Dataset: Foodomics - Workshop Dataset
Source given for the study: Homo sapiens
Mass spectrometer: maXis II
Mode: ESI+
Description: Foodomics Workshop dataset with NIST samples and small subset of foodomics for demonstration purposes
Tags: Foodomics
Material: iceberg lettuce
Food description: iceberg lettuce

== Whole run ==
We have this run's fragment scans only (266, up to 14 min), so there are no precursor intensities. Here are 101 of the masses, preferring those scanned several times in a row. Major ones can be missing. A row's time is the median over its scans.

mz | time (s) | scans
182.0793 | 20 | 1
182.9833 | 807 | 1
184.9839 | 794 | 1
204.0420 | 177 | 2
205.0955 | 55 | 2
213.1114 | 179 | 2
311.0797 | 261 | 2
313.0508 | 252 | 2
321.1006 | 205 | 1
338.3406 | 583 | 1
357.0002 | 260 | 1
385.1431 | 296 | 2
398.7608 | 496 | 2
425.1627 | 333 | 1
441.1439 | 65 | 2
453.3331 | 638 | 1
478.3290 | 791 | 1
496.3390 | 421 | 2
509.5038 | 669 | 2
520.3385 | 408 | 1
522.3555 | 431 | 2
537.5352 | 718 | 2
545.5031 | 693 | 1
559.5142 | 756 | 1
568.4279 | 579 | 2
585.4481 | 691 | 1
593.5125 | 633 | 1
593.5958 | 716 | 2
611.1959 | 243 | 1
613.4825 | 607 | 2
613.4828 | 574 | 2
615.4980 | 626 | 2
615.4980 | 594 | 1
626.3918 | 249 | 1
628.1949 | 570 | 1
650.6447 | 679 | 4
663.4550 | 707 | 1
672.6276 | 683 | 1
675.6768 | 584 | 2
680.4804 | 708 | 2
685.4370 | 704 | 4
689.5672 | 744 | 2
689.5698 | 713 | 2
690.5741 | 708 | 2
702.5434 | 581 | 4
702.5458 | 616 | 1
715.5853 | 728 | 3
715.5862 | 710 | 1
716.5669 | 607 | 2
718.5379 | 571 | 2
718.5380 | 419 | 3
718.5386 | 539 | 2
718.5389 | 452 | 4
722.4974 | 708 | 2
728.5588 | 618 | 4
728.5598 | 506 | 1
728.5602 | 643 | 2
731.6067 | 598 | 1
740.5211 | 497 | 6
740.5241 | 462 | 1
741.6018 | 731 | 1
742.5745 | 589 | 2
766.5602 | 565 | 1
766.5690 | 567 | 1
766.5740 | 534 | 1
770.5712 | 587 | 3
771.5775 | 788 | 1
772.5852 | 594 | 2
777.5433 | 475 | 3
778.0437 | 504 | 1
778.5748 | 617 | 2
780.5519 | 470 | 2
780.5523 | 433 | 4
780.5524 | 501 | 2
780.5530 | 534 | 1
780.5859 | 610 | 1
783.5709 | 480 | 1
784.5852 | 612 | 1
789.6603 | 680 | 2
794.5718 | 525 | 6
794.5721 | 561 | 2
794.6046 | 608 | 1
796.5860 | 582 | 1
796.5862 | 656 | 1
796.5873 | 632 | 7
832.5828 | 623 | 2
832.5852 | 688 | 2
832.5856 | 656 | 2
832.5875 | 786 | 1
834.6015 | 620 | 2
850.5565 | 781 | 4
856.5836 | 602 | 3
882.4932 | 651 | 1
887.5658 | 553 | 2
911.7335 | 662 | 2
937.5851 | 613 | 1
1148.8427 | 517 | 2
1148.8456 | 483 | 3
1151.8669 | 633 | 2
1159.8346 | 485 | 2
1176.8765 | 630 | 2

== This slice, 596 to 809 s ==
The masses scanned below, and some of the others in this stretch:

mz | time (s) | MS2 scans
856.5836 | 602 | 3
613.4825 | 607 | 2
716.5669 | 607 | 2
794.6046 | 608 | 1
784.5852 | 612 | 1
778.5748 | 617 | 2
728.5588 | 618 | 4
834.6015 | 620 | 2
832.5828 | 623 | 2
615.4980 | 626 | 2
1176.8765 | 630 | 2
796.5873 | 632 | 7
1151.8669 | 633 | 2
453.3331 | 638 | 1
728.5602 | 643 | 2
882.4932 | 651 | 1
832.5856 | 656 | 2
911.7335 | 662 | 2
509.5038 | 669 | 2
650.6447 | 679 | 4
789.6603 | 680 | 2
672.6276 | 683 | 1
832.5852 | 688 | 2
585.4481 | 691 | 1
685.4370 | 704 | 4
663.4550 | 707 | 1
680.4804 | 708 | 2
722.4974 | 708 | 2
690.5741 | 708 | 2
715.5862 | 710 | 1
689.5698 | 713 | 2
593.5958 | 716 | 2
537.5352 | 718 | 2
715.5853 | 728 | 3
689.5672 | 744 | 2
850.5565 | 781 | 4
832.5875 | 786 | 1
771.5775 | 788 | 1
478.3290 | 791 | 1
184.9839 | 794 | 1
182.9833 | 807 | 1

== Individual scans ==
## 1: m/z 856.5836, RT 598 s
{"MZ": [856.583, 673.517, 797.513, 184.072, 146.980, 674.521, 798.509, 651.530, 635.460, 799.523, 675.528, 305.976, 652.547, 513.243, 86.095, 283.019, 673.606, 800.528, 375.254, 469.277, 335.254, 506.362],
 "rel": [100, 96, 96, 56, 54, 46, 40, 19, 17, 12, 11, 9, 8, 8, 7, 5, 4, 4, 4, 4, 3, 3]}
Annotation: A weak lead: PC 40:6, C48H84NO8P, [M+Na]+.
Peaks: 86.095: C5H12N+; 146.980: C2H5NaO4P+; 799.523: C45H77NaO8P+; 856.583: C48H84NNaO8P+ precursor

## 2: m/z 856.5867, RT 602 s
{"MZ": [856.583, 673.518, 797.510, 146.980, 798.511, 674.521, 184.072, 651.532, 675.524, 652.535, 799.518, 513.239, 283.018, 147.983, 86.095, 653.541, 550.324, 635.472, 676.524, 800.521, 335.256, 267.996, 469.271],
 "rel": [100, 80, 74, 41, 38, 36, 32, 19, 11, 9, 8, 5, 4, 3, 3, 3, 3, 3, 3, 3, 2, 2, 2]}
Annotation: A weak lead: PC 40:6, C48H84NO8P, [M+Na]+.
Peaks: 146.980: C2H5NaO4P+; 797.510: C45H75NaO8P+; 856.583: C48H84NNaO8P+ precursor

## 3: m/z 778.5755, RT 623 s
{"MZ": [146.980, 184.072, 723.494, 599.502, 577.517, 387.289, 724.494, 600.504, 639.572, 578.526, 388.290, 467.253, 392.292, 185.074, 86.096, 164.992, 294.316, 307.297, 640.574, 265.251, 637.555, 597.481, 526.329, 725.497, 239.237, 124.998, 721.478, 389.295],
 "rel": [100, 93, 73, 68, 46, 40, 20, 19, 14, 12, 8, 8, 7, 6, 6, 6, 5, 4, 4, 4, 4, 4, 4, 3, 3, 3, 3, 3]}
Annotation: Ion formula probably C45H81NO7P+. This ion alone may not settle the call.
Peaks: 86.096: C5H12N+; 164.992: C4H6O5P+; 294.316: C20H40N+; 307.297: C21H39O+; 467.253: C25H40O6P+; 577.517: C37H69O4+; 599.502: C39H67O4+

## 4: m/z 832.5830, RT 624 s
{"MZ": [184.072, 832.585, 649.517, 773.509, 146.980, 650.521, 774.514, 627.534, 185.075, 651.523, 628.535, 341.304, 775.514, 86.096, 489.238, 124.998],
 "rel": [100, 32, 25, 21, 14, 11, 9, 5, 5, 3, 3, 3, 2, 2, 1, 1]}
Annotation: Ion formula probably C46H84NNaO8P+.
Peaks: 146.980: C2H5NaO4P+; 773.509: C43H75NaO8P+; 832.585: C46H84NNaO8P+ precursor

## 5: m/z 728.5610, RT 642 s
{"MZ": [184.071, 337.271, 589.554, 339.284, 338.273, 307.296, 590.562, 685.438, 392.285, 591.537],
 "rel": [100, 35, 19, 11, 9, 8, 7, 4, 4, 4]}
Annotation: Composition C41H79NO7P+; not identified further. A better scan would help confirm this.
Peaks: 307.296: C21H39O+; 337.271: C21H37O3+; 339.284: C21H39O3+; 589.554: C39H73O3+

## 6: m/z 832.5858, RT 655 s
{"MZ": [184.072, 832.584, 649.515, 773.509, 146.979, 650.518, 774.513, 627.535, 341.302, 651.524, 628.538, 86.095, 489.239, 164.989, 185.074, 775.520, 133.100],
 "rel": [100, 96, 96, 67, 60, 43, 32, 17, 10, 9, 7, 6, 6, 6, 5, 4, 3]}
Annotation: Ion formula probably C46H84NNaO8P+.
Peaks: 86.095: C5H12N+; 146.979: C2H5NaO4P+; 341.302: C21H41O3+; 773.509: C43H75NaO8P+; 832.584: C46H84NNaO8P+ precursor

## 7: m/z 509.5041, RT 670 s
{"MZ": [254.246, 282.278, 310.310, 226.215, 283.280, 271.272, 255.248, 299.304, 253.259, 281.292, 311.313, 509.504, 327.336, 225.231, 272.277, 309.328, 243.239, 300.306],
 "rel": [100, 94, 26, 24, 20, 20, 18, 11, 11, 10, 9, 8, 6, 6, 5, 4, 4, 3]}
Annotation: Tentatively N-[2-(tetradecanoylamino)ethyl]hexadecanamide, CCCCCCCCCCCCCCCC(=O)NCCNC(=O)CCCCCCCCCCCCC or a related isomer (C32H64N2O2, [M+H]+). Likely class: Fatty Acyls.
Peaks: 225.231: C14H29N2+; 226.215: C14H28NO+; 254.246: C16H32NO+; 271.272: C16H35N2O+; 281.292: C18H37N2+; 282.278: C18H36NO+; 299.304: C18H39N2O+; 310.310: C20H40NO+; 327.336: C20H43N2O+; 509.504: C32H65N2O2+ precursor

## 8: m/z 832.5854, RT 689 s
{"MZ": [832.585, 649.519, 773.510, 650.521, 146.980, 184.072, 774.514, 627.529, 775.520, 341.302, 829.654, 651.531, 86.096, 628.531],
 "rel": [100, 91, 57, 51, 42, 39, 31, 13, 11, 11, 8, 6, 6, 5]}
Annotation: Ion formula probably C46H84NNaO8P+.
Peaks: 86.096: C5H12N+; 146.980: C2H5NaO4P+; 341.302: C21H41O3+; 773.510: C43H75NaO8P+; 832.585: C46H84NNaO8P+ precursor

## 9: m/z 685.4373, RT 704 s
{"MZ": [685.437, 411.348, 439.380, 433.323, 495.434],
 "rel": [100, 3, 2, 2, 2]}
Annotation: Ion formula probably C42H63NaO4P+. This ion alone may not settle the call.

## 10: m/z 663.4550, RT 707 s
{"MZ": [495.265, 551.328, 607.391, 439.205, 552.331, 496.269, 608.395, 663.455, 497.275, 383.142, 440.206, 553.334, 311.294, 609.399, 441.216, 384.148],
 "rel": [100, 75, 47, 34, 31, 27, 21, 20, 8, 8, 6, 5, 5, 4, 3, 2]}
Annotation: [M+H]+ of Tris(2,4-di-tert-butylphenyl)phosphate (C42H63O4P); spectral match. CC(C)(C)c1ccc(OP(=O)(Oc2ccc(C(C)(C)C)cc2C(C)(C)C)Oc2ccc(C(C)(C)C)cc2C(C)(C)C)c(C(C)(C)C)c1.
Peaks: 441.216: C26H34O4P+; 495.265: C30H40O4P+; 551.328: C34H48O4P+; 607.391: C38H56O4P+; 663.455: C42H64O4P+ precursor

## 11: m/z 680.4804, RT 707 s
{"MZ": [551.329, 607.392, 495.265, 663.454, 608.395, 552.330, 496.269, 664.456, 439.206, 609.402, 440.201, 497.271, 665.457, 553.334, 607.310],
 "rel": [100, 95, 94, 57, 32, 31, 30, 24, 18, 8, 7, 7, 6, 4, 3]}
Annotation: Comes out with scan 10, and the two masses fit one molecule, C42H63O4P, as [M+H]+ there and [M+NH4]+ here. [M+NH4]+ of C42H63O4P, probably Tris(2,4-di-tert-butylphenyl)phosphate, CC(C)(C)c1ccc(OP(=O)(Oc2ccc(C(C)(C)C)cc2C(C)(C)C)Oc2ccc(C(C)(C)C)cc2C(C)(C)C)c(C(C)(C)C)c1. Likely class: Organic phosphoric acids and derivatives.
Ranked candidates for C42H63O4P [M+NH4]+: Tris(2,4-di-tert-butylphenyl)phosphate, CC(C)(C)c1ccc(OP(=O)(Oc2ccc(C(C)(C)C)cc2C(C)(C)C)Oc2ccc(C(C)(C)C)cc2C(C)(C)C)c(C(C)(C)C)c1: 80%; not listed: 20%
Peaks: 495.265: C30H40O4P+; 551.329: C34H48O4P+; 607.392: C38H56O4P+; 609.402: C38H58O4P+; 663.454: C42H64O4P+

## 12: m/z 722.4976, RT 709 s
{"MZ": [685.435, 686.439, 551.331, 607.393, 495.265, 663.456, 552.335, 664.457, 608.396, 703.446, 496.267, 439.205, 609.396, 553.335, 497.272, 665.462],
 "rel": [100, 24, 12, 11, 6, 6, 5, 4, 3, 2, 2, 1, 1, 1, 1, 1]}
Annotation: Formula candidates: C37H73NO10P+ 0.12. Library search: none.

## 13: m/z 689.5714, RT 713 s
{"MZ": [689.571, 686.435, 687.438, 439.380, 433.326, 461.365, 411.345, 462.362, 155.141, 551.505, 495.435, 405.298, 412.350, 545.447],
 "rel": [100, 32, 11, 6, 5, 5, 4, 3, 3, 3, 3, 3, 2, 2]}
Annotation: Composition C41H78NaO6+; not identified further.

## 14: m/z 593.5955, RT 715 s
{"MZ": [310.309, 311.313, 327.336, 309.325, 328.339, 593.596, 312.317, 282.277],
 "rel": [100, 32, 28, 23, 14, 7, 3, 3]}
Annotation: Tentatively CCCCCCCCCCCCCCCCCC(=O)NCCNC(=O)CCCCCCCCCCCCCCCCC or a related isomer (C38H76N2O2, [M+H]+).
Peaks: 309.325: C20H41N2+; 310.309: C20H40NO+; 327.336: C20H43N2O+; 593.596: C38H77N2O2+ precursor

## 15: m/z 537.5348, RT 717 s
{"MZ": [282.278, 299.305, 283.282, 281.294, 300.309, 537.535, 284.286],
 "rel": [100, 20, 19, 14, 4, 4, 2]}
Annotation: Tentatively N-[2-(hexadecanoylamino)ethyl]hexadecanamide, CCCCCCCCCCCCCCCC(=O)NCCNC(=O)CCCCCCCCCCCCCCC or a related isomer (C34H68N2O2, [M+H]+).
Peaks: 281.294: C18H37N2+; 282.278: C18H36NO+; 299.305: C18H39N2O+; 537.535: C34H69N2O2+ precursor

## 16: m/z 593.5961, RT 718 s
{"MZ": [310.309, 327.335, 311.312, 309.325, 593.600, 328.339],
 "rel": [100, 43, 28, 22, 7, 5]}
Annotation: Tentatively CCCCCCCCCCCCCCCCCC(=O)NCCNC(=O)CCCCCCCCCCCCCCCCC or a related isomer (C38H76N2O2, [M+H]+). Likely class: Fatty Acyls.
Peaks: 309.325: C20H41N2+; 310.309: C20H40NO+; 327.335: C20H43N2O+; 593.600: C38H77N2O2+ precursor

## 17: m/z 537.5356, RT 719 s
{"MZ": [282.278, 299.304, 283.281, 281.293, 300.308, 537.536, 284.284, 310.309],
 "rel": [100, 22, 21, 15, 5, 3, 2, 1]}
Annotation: Tentatively N-[2-(hexadecanoylamino)ethyl]hexadecanamide, CCCCCCCCCCCCCCCC(=O)NCCNC(=O)CCCCCCCCCCCCCCC or a related isomer (C34H68N2O2, [M+H]+).
Peaks: 281.293: C18H37N2+; 282.278: C18H36NO+; 299.304: C18H39N2O+; 537.536: C34H69N2O2+ precursor

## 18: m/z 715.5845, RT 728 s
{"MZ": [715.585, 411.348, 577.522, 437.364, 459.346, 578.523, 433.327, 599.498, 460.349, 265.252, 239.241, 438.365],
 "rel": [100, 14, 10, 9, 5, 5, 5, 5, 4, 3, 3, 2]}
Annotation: Composition C43H80NaO6+; not identified further.

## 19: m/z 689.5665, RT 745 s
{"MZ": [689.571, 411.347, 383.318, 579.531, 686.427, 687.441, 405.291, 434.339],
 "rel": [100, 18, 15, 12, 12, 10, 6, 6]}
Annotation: Composition C41H78NaO6+; not identified further. A better scan would help confirm this.

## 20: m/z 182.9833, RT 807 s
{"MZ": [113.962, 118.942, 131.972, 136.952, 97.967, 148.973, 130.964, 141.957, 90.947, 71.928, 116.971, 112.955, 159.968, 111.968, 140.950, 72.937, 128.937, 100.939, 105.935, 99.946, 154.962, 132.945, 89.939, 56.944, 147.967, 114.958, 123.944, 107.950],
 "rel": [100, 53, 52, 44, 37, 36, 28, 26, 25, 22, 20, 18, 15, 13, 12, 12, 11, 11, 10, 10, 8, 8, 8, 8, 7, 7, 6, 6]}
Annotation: Reads as inorganic or metal-containing ion.

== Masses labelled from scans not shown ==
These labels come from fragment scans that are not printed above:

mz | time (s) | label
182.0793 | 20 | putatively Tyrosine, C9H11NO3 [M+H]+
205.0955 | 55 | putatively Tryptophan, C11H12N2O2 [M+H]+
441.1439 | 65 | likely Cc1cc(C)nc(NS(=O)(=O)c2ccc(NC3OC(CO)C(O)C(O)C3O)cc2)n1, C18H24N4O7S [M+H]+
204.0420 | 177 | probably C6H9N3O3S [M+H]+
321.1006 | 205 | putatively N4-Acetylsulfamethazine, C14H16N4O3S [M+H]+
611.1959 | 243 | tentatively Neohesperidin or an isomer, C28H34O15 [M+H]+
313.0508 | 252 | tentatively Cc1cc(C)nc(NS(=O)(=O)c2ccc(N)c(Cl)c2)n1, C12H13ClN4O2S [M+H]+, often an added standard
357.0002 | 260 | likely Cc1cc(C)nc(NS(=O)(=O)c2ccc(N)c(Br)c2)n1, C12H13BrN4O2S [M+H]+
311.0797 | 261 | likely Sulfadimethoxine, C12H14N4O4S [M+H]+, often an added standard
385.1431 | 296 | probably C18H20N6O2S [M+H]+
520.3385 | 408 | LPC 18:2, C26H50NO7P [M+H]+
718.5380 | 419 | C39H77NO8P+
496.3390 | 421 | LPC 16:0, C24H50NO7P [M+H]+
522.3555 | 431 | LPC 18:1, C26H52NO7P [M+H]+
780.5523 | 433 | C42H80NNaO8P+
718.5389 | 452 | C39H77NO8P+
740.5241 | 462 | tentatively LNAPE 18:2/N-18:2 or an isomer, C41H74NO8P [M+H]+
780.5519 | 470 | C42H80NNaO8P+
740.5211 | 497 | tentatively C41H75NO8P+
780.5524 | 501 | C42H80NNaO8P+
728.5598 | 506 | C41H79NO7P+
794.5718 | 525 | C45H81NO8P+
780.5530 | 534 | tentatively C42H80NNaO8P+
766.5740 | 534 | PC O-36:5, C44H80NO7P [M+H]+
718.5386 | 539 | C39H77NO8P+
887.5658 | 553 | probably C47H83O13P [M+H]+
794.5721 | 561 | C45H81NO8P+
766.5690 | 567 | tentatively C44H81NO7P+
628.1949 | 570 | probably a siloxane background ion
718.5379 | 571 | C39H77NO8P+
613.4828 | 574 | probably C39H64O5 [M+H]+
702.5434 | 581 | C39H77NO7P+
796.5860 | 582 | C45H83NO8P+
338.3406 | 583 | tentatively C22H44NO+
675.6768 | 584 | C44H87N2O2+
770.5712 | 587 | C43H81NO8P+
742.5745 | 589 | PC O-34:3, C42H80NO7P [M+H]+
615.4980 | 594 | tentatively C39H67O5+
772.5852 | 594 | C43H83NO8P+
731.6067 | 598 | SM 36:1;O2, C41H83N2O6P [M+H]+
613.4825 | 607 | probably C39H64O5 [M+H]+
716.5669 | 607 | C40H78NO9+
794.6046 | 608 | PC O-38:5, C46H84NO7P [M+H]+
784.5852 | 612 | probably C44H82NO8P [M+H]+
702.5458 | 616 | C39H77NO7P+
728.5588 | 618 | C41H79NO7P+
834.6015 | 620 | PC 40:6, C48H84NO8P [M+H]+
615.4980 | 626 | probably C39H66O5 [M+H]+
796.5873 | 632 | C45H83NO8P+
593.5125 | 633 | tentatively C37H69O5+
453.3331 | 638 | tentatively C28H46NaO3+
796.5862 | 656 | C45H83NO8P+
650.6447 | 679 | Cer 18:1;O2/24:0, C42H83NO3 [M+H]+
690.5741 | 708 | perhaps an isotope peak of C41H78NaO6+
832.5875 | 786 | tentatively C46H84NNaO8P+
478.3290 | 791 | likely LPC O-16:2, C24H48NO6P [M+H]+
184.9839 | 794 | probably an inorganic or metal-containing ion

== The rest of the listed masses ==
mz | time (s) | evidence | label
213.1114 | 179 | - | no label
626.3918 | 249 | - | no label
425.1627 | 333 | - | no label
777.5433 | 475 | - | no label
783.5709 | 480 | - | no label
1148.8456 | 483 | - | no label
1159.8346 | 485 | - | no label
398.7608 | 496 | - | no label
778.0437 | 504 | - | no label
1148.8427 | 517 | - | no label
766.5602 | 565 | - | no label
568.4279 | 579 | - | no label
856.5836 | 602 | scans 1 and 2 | tentatively PC 40:6, C48H84NO8P [M+Na]+
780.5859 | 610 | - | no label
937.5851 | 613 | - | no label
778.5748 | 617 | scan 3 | tentatively C45H81NO7P+
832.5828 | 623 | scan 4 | tentatively C46H84NNaO8P+
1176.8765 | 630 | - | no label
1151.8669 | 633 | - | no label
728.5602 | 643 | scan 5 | probably C41H79NO7P+
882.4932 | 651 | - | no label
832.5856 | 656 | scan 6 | tentatively C46H84NNaO8P+
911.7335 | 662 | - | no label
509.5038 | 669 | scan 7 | tentatively N-[2-(tetradecanoylamino)ethyl]hexadecanamide or an isomer, C32H64N2O2 [M+H]+, usually a lab contaminant
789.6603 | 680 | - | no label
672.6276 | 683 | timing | probably [M+Na]+ of the molecule that gives 650.6447 (Cer 18:1;O2/24:0)
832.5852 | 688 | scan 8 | tentatively C46H84NNaO8P+
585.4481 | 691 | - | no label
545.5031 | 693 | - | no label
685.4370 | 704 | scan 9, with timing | probably [M+Na]+ of the molecule that gives 663.4550 (putatively Tris(2,4-di-tert-butylphenyl)phosphate), usually a lab contaminant
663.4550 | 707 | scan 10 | putatively Tris(2,4-di-tert-butylphenyl)phosphate, C42H63O4P [M+H]+, usually a lab contaminant
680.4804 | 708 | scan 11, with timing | probably [M+NH4]+ of the molecule that gives 663.4550 (putatively Tris(2,4-di-tert-butylphenyl)phosphate), usually a lab contaminant
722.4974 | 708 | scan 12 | no label
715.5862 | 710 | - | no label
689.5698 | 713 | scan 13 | probably C41H78NaO6+
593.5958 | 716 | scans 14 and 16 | tentatively CCCCCCCCCCCCCCCCCC(=O)NCCNC(=O)CCCCCCCCCCCCCCCCC or an isomer, C38H76N2O2 [M+H]+, usually a lab contaminant
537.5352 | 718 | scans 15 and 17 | tentatively N-[2-(hexadecanoylamino)ethyl]hexadecanamide or an isomer, C34H68N2O2 [M+H]+, usually a lab contaminant
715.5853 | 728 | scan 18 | probably C43H80NaO6+
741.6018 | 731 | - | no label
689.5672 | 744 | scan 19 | probably C41H78NaO6+
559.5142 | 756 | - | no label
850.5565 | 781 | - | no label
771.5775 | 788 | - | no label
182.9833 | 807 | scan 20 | probably an inorganic or metal-containing ion

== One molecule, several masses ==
- At 679 s, 2 masses probably come from one molecule, Cer 18:1;O2/24:0 (C42H83NO3): 650.6447 [M+H]+ and 672.6276 [M+Na]+.
- At 707 s, 3 masses probably come from one molecule, putatively Tris(2,4-di-tert-butylphenyl)phosphate (C42H63O4P), usually a lab contaminant: 663.4550 [M+H]+, 685.4370 [M+Na]+ and 680.4804 [M+NH4]+.